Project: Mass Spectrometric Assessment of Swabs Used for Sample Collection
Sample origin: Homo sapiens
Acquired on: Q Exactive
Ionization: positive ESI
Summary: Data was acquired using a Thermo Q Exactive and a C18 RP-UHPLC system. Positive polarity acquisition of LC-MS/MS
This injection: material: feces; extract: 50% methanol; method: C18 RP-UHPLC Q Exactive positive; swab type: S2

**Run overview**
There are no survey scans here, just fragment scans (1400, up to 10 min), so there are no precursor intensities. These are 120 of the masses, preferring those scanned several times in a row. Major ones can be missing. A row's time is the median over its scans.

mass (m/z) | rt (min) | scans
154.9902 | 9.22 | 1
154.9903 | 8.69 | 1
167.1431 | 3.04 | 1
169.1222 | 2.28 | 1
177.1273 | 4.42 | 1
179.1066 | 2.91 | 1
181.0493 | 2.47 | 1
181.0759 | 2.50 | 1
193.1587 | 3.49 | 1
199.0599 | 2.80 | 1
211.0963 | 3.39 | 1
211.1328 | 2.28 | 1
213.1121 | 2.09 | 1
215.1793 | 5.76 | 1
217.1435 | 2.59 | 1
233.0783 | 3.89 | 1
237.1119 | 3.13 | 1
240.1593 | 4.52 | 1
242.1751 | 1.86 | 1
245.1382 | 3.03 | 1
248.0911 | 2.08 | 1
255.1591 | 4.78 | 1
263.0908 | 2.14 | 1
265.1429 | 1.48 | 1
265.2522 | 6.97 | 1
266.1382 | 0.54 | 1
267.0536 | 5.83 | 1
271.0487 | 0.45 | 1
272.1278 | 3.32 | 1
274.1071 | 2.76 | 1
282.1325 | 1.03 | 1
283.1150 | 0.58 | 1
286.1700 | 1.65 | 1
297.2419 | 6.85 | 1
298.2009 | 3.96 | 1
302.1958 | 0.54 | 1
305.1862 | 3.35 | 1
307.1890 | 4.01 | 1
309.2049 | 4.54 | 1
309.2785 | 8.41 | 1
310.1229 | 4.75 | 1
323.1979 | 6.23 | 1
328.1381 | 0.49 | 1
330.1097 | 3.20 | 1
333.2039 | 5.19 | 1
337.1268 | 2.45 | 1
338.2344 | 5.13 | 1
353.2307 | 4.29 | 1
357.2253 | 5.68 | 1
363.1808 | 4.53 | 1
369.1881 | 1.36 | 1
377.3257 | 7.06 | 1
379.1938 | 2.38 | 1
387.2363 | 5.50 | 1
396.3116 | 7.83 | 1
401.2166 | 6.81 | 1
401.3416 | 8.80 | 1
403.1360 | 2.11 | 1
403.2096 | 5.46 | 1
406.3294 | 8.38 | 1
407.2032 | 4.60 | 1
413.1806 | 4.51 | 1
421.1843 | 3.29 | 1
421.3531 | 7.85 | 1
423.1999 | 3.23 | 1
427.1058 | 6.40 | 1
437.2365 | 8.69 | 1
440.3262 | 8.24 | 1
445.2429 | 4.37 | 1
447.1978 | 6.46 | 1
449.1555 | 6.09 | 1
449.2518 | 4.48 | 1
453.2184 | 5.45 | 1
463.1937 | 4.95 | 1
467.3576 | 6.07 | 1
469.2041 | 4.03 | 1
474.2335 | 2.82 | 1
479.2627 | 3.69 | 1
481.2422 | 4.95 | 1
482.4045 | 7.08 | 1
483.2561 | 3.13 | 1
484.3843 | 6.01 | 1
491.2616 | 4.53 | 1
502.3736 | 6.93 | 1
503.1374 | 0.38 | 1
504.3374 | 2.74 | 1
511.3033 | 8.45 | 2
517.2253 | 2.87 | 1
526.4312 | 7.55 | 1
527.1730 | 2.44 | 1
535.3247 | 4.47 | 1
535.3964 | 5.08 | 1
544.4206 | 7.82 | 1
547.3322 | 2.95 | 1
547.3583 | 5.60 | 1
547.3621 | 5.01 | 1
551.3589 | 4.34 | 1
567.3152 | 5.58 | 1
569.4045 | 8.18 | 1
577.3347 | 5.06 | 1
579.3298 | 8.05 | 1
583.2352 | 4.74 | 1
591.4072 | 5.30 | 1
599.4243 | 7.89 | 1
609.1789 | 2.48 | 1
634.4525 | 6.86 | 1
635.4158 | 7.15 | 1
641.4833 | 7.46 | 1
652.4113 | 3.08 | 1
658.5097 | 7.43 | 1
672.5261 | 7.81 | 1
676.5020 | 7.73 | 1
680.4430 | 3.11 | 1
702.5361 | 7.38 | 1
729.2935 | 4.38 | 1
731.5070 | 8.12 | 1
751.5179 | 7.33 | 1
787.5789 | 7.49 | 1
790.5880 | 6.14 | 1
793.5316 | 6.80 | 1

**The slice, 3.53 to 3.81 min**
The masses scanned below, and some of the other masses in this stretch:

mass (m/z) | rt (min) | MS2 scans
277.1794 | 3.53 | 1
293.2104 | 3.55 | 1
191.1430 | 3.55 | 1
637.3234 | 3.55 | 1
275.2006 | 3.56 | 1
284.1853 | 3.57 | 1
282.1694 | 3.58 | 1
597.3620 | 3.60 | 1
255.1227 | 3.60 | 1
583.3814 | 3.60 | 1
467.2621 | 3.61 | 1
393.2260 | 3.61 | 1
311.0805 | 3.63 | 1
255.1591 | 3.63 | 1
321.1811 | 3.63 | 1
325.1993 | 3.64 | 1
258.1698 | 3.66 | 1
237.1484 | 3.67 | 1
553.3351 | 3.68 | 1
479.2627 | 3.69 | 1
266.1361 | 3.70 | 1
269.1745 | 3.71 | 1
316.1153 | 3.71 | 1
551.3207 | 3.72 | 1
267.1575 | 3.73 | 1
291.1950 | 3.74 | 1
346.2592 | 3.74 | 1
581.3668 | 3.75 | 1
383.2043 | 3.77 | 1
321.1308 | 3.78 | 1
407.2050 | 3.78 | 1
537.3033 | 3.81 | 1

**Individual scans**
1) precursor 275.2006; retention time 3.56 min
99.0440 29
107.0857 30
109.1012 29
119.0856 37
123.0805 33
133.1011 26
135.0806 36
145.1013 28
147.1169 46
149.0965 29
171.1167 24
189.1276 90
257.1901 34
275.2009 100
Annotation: Composition C18H27O2+; not identified further. (p = 1.00).
Annotated peaks:
  99.0440 = C5H7O2+
  107.0857 = C8H11+
  109.1012 = C8H13+
  119.0856 = C9H11+
  123.0805 = C8H11O+
  133.1011 = C10H13+
  135.0806 = C9H11O+
  145.1013 = C11H13+
  147.1169 = C11H15+
  149.0965 = C10H13O+
  171.1167 = C13H15+
  189.1276 = C13H17O+ (C5H10O lost)
  257.1901 = C18H25O+ (H2O lost)
  275.2009 = C18H27O2+ (precursor)

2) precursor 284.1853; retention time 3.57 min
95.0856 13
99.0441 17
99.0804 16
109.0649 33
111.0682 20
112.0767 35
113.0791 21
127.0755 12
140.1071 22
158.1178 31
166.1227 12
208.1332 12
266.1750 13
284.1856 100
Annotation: Composition C15H26NO4+; not identified further. (p = 1.00).
Annotated peaks:
  95.0856 = C7H11+
  99.0441 = C5H7O2+
  99.0804 = C6H11O+
  109.0649 = C7H9O+
  112.0767 = C6H10NO+
  127.0755 = C7H11O2+
  140.1071 = C8H14NO+
  158.1178 = C8H16NO2+
  166.1227 = C10H16NO+
  208.1332 = C12H18NO2+ (C3H8O2 lost)
  266.1750 = C15H24NO3+ (H2O lost)
  284.1856 = C15H26NO4+ (precursor)

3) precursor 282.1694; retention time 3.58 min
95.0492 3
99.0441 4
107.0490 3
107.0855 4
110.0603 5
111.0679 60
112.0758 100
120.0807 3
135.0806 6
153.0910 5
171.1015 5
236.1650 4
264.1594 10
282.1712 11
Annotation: Composition C15H24NO4+; not identified further. (p = 0.99).
Annotated peaks:
  99.0441 = C5H7O2+
  107.0855 = C8H11+
  110.0603 = C6H8NO+
  112.0758 = C6H10NO+
  135.0806 = C9H11O+
  153.0910 = C9H13O2+
  171.1015 = C9H15O3+
  236.1650 = C14H22NO2+ (CH2O2 lost)
  264.1594 = C15H22NO3+ (H2O lost)
  282.1712 = C15H24NO4+ (precursor)

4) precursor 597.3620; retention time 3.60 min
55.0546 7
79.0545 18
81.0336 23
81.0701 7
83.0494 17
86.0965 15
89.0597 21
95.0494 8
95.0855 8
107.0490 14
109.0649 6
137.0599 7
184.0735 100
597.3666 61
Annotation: Fragments with one fitting formula: 109.0649 C7H9O+, 95.0855 C7H11+, 95.0494 C6H7O+, 89.0597 C4H9O2+, 86.0965 C5H12N+, 83.0494 C5H7O+, 81.0701 C6H9+, 81.0336 C5H5O+, 79.0545 C6H7+, 55.0546 C4H7+.

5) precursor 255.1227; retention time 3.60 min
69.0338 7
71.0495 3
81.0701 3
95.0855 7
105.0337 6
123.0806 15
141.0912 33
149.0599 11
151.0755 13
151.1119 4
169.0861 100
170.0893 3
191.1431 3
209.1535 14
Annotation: C13H19O5+; most likely C13H18O5 as [M+H]+. No structure assigned. (p = 0.86).
Annotated peaks:
  69.0338 = C4H5O+
  95.0855 = C7H11+
  105.0337 = C7H5O+
  123.0806 = C8H11O+
  141.0912 = C8H13O2+
  149.0599 = C9H9O2+
  151.0755 = C9H11O2+
  151.1119 = C10H15O+
  169.0861 = C9H13O3+ (C4H6O2 lost)

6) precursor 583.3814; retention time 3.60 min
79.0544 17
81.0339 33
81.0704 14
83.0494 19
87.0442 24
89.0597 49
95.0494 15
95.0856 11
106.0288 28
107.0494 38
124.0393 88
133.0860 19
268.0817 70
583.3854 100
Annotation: Fragments with one fitting formula: 133.0860 C6H13O3+, 124.0393 C6H6NO2+, 107.0494 C7H7O+, 95.0856 C7H11+, 95.0494 C6H7O+, 89.0597 C4H9O2+, 87.0442 C4H7O2+, 83.0494 C5H7O+, 81.0704 C6H9+, 81.0339 C5H5O+, 79.0544 C6H7+.

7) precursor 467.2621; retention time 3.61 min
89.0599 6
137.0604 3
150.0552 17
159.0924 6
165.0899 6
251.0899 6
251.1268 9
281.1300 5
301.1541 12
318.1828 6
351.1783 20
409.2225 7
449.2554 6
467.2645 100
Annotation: Best ion formula, uncertain: C23H40NaO8+. This scan alone may not settle the call.

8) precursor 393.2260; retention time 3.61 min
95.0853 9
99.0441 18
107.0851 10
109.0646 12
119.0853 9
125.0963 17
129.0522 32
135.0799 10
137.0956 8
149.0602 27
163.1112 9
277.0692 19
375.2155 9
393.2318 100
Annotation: Best ion formula, uncertain: C20H34NaO6+. This scan alone may not settle the call. (p = 0.72).
Annotated peaks:
  95.0853 = C7H11+
  99.0441 = C5H7O2+
  107.0851 = C8H11+
  109.0646 = C7H9O+
  119.0853 = C9H11+
  125.0963 = C8H13O+
  129.0522 = C4H10NaO3+
  135.0799 = C9H11O+
  137.0956 = C9H13O+
  149.0602 = C9H9O2+
  163.1112 = C11H15O+
  375.2155 = C20H32NaO5+ (H2O lost)

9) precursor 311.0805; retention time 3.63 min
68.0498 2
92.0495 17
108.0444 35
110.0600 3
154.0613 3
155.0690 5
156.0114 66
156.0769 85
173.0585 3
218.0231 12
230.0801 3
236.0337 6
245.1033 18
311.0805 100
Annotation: Neutral formula C12H14N4O4S ([M+H]+); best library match Sulfadimethoxine, SMILES COc1cc(NS(=O)(=O)c2ccc(N)cc2)nc(OC)n1. Ambiguous: Sulfadoxine (COc1ncnc(NS(=O)(=O)c2ccc(N)cc2)c1OC) fits too. Class: Benzene and substituted derivatives.
Annotated peaks:
  92.0495 = C6H6N+
  108.0444 = C6H6NO+
  110.0600 = C6H8NO+
  154.0613 = C6H8N3O2+
  156.0114 = C6H6NO2S+
  156.0769 = C6H10N3O2+
  218.0231 = C6H8N3O4S+ (C6H7N lost)
  245.1033 = C12H13N4O2+ (H2O2S lost)
  311.0805 = C12H15N4O4S+ (precursor)

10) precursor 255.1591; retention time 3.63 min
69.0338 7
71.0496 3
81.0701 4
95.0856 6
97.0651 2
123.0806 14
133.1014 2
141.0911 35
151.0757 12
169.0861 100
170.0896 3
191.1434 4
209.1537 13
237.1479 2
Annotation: Composition C14H23O4+; not identified further. (p = 1.00).
Annotated peaks:
  69.0338 = C4H5O+
  95.0856 = C7H11+
  123.0806 = C8H11O+
  141.0911 = C8H13O2+
  151.0757 = C9H11O2+
  169.0861 = C9H13O3+ (C5H10O lost)
  209.1537 = C13H21O2+ (CH2O2 lost)

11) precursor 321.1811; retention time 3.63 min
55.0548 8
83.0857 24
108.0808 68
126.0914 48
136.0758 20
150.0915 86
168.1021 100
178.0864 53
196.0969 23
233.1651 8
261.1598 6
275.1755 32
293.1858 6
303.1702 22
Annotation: C17H25N2O4+; most likely C17H24N2O4 as [M+H]+. No structure assigned. (p = 0.92).
Annotated peaks:
  55.0548 = C4H7+
  83.0857 = C6H11+
  108.0808 = C7H10N+
  126.0914 = C7H12NO+
  136.0758 = C8H10NO+
  150.0915 = C9H12NO+
  168.1021 = C9H14NO2+
  178.0864 = C10H12NO2+
  196.0969 = C10H14NO3+
  233.1651 = C14H21N2O+ (C3H4O3 lost)
  261.1598 = C15H21N2O2+ (C2H4O2 lost)
  275.1755 = C16H23N2O2+ (CH2O2 lost)
  293.1858 = C16H25N2O3+ (CO lost)
  303.1702 = C17H23N2O3+ (H2O lost)

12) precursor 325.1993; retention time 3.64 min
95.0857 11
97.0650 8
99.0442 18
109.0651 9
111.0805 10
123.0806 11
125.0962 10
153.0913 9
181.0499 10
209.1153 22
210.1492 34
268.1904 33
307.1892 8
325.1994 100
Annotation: Best ion formula, uncertain: C18H29O5+. This scan alone may not settle the call. (p = 0.80).
Annotated peaks:
  95.0857 = C7H11+
  97.0650 = C6H9O+
  99.0442 = C5H7O2+
  109.0651 = C7H9O+
  111.0805 = C7H11O+
  123.0806 = C8H11O+
  125.0962 = C8H13O+
  153.0913 = C9H13O2+
  181.0499 = C9H9O4+
  307.1892 = C18H27O4+ (H2O lost)
  325.1994 = C18H29O5+ (precursor)

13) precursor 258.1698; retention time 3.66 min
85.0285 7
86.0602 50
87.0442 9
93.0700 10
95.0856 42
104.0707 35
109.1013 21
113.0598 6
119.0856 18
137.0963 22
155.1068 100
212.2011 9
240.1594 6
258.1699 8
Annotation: C13H24NO4+; most likely C13H23NO4 as [M+H]+. No structure assigned. (p = 0.88).
Annotated peaks:
  85.0285 = C4H5O2+
  86.0602 = C4H8NO+
  87.0442 = C4H7O2+
  93.0700 = C7H9+
  95.0856 = C7H11+
  104.0707 = C4H10NO2+
  109.1013 = C8H13+
  113.0598 = C6H9O2+
  119.0856 = C9H11+
  137.0963 = C9H13O+
  155.1068 = C9H15O2+
  240.1594 = C13H22NO3+ (H2O lost)
  258.1699 = C13H24NO4+ (precursor)

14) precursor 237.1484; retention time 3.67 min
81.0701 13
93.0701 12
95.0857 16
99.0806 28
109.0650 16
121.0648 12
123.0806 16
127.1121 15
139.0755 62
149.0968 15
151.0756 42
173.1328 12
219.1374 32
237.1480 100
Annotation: Composition C14H21O3+; not identified further. (p = 1.00).
Annotated peaks:
  81.0701 = C6H9+
  93.0701 = C7H9+
  95.0857 = C7H11+
  99.0806 = C6H11O+
  109.0650 = C7H9O+
  121.0648 = C8H9O+
  123.0806 = C8H11O+
  127.1121 = C8H15O+
  139.0755 = C8H11O2+ (C6H10O lost)
  149.0968 = C10H13O+ (C4H8O2 lost)
  151.0756 = C9H11O2+ (C5H10O lost)
  173.1328 = C13H17+ (CH2O2 + H2O lost)
  219.1374 = C14H19O2+ (H2O lost)
  237.1480 = C14H21O3+ (precursor)

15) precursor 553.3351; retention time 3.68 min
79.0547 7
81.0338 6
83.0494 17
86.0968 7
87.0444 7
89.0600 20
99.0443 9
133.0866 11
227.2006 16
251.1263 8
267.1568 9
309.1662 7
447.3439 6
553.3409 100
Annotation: Fragments with one fitting formula: 133.0866 C6H13O3+, 99.0443 C5H7O2+, 89.0600 C4H9O2+, 87.0444 C4H7O2+, 86.0968 C5H12N+, 83.0494 C5H7O+, 81.0338 C5H5O+, 79.0547 C6H7+.

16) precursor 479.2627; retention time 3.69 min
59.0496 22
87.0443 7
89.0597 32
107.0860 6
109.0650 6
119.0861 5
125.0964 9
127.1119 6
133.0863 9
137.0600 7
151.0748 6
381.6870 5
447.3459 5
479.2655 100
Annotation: Formula candidates: C26H39O8+ 0.65. The first would be C26H38O8 as [M+H]+. If C26H39O8+: assigned ions: 151.0748 C9H11O2+, 137.0600 C8H9O2+, 133.0863 C6H13O3+, 127.1119 C8H15O+, 125.0964 C8H13O+, 119.0861 C9H11+, 109.0650 C7H9O+, 107.0860 C8H11+, 89.0597 C4H9O2+, 87.0443 C4H7O2+, 59.0496 C3H7O+.

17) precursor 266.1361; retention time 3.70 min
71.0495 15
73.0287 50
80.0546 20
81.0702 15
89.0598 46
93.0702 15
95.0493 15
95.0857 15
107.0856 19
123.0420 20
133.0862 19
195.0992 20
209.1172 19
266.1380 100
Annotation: C12H21NNaO4+; most likely C12H21NO4 as [M+Na]+. No structure assigned. (p = 0.91). Class: Carboxylic acids and derivatives. This scan alone may not settle the call.
Annotated peaks:
  71.0495 = C4H7O+
  73.0287 = C3H5O2+
  81.0702 = C6H9+
  89.0598 = C4H9O2+
  93.0702 = C7H9+
  95.0493 = C6H7O+
  95.0857 = C7H11+
  107.0856 = C8H11+
  123.0420 = C5H8NaO2+
  133.0862 = C6H13O3+
  195.0992 = C9H16NaO3+ (C3H5NO lost)
  209.1172 = C12H17O3+
  266.1380 = C12H21NNaO4+ (precursor)

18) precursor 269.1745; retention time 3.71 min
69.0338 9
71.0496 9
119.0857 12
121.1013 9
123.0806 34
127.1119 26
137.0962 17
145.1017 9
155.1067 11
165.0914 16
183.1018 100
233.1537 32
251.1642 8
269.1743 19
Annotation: Composition C15H25O4+; not identified further. (p = 1.00).
Annotated peaks:
  69.0338 = C4H5O+
  71.0496 = C4H7O+
  119.0857 = C9H11+
  121.1013 = C9H13+
  123.0806 = C8H11O+
  127.1119 = C8H15O+
  137.0962 = C9H13O+
  145.1017 = C11H13+
  155.1067 = C9H15O2+
  165.0914 = C10H13O2+
  183.1018 = C10H15O3+ (C5H10O lost)
  233.1537 = C15H21O2+ (2 H2O lost)
  251.1642 = C15H23O3+ (H2O lost)
  269.1743 = C15H25O4+ (precursor)

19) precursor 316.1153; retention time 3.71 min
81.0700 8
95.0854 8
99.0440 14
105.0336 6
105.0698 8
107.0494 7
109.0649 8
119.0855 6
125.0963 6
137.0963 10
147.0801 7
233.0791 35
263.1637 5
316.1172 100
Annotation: Best ion formula, uncertain: C15H19NNaO5+. (p = 0.56).
Annotated peaks:
  81.0700 = C6H9+
  95.0854 = C7H11+
  99.0440 = C5H7O2+
  105.0336 = C7H5O+
  105.0698 = C8H9+
  107.0494 = C7H7O+
  109.0649 = C7H9O+
  119.0855 = C9H11+
  125.0963 = C8H13O+
  137.0963 = C9H13O+
  147.0801 = C10H11O+
  233.0791 = C11H14NaO4+ (C4H5NO lost)
  316.1172 = C15H19NNaO5+ (precursor)

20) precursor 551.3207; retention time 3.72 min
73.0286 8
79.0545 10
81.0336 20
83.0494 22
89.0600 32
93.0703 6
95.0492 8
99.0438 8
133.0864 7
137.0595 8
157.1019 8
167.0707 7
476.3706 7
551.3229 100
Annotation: Fragments with one fitting formula: 157.1019 C12H13+, 133.0864 C6H13O3+, 95.0492 C6H7O+, 93.0703 C7H9+, 89.0600 C4H9O2+, 83.0494 C5H7O+, 81.0336 C5H5O+, 79.0545 C6H7+, 73.0286 C3H5O2+.

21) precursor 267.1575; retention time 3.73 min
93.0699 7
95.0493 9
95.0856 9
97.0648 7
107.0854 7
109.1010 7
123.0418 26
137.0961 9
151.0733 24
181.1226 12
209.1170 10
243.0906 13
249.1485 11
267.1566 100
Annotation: Precursor loses H2O to 249.1485. Fragments with one fitting formula: 109.1010 C8H13+, 107.0854 C8H11+, 97.0648 C6H9O+, 95.0856 C7H11+, 95.0493 C6H7O+, 93.0699 C7H9+.

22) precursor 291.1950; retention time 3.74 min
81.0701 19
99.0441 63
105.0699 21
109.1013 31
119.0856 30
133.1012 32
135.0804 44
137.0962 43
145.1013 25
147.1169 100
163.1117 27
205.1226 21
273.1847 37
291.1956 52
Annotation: C18H27O3+; most likely C18H26O3 as [M+H]+. No structure assigned. (p = 0.80).
Annotated peaks:
  81.0701 = C6H9+
  99.0441 = C5H7O2+
  105.0699 = C8H9+
  109.1013 = C8H13+
  119.0856 = C9H11+
  133.1012 = C10H13+
  135.0804 = C9H11O+
  137.0962 = C9H13O+
  145.1013 = C11H13+
  147.1169 = C11H15+
  163.1117 = C11H15O+
  205.1226 = C13H17O2+ (C5H10O lost)
  273.1847 = C18H25O2+ (H2O lost)
  291.1956 = C18H27O3+ (precursor)

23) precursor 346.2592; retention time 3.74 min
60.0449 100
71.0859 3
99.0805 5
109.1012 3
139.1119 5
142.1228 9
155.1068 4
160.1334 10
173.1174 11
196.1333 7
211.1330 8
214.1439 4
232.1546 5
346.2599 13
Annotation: Formula candidates: C18H36NO5+ 0.62. If C18H36NO5+: fragment formulas: 232.1546 C11H22NO4+, 214.1439 C11H20NO3+, 173.1174 C9H17O3+, 160.1334 C8H18NO2+, 142.1228 C8H16NO+, 139.1119 C9H15O+, 99.0805 C6H11O+, 60.0449 C2H6NO+.

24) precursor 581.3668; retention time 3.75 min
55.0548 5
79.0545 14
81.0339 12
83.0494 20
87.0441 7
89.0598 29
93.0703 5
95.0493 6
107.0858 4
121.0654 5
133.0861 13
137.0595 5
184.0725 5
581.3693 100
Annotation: Best ion formula, uncertain: C32H53O9+. This scan alone may not settle the call. (p = 0.68).
Annotated peaks:
  55.0548 = C4H7+
  79.0545 = C6H7+
  81.0339 = C5H5O+
  83.0494 = C5H7O+
  87.0441 = C4H7O2+
  93.0703 = C7H9+
  95.0493 = C6H7O+
  107.0858 = C8H11+
  121.0654 = C8H9O+
  137.0595 = C8H9O2+
  581.3693 = C32H53O9+ (precursor)

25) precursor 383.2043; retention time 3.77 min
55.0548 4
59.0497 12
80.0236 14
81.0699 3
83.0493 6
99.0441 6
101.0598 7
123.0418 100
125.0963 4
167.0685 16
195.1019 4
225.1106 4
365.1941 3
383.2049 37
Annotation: Best ion formula, uncertain: C18H32NaO7+. Another ion of the same compound would help confirm this. (p = 0.59).
Annotated peaks:
  59.0497 = C3H7O+
  83.0493 = C5H7O+
  99.0441 = C5H7O2+
  101.0598 = C5H9O2+
  123.0418 = C5H8NaO2+
  167.0685 = C7H12NaO3+
  225.1106 = C10H18NaO4+
  383.2049 = C18H32NaO7+ (precursor)

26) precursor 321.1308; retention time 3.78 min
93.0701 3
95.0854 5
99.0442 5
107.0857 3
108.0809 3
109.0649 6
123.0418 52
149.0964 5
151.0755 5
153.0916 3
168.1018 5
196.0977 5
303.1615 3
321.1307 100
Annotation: C15H22NaO6+; most likely C15H22O6 as [M+Na]+. No structure assigned. (p = 0.78).
Annotated peaks:
  93.0701 = C7H9+
  95.0854 = C7H11+
  99.0442 = C5H7O2+
  107.0857 = C8H11+
  109.0649 = C7H9O+
  123.0418 = C5H8NaO2+
  149.0964 = C10H13O+
  151.0755 = C9H11O2+
  153.0916 = C9H13O2+
  321.1307 = C15H22NaO6+ (precursor)

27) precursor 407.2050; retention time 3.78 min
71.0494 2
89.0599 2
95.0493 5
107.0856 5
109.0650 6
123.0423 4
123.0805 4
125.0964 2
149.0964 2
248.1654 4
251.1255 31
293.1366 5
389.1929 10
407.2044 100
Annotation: Best ion formula, uncertain: C20H32NaO7+. (p = 0.61).
Annotated peaks:
  71.0494 = C4H7O+
  89.0599 = C4H9O2+
  95.0493 = C6H7O+
  107.0856 = C8H11+
  109.0650 = C7H9O+
  123.0423 = C5H8NaO2+
  123.0805 = C8H11O+
  125.0964 = C8H13O+
  149.0964 = C10H13O+
  251.1255 = C12H20NaO4+
  293.1366 = C14H22NaO5+
  389.1929 = C20H30NaO6+ (H2O lost)
  407.2044 = C20H32NaO7+ (precursor)

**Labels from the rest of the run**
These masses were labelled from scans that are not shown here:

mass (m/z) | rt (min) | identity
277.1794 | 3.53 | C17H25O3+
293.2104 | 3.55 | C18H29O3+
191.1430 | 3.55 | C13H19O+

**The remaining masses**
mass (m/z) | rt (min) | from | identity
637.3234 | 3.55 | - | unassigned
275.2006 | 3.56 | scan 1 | C18H27O2+
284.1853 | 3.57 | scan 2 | C15H26NO4+
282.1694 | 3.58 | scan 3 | C15H24NO4+
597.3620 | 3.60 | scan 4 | unassigned
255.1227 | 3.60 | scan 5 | probably C13H18O5 [M+H]+
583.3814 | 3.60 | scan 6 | unassigned
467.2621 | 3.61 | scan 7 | tentatively C23H40NaO8+
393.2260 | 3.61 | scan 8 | tentatively C20H34NaO6+
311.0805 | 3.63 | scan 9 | putatively Sulfadimethoxine or an isomer, C12H14N4O4S [M+H]+, often an added standard
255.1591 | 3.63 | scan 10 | C14H23O4+
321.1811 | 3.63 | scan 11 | probably C17H24N2O4 [M+H]+
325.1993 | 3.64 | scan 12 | tentatively C18H29O5+
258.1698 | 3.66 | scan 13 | probably C13H23NO4 [M+H]+
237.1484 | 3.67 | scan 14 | C14H21O3+
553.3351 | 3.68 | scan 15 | unassigned
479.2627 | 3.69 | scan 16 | unassigned
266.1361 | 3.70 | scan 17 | probably C12H21NO4 [M+Na]+
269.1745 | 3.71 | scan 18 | C15H25O4+
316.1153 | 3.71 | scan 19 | tentatively C15H19NNaO5+
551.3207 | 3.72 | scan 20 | unassigned
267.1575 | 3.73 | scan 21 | unassigned
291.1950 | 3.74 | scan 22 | probably C18H26O3 [M+H]+
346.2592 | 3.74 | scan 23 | unassigned
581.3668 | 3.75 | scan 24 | tentatively C32H53O9+
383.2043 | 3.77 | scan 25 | tentatively C18H32NaO7+
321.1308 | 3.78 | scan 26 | probably C15H22O6 [M+Na]+
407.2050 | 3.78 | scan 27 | tentatively C20H32NaO7+
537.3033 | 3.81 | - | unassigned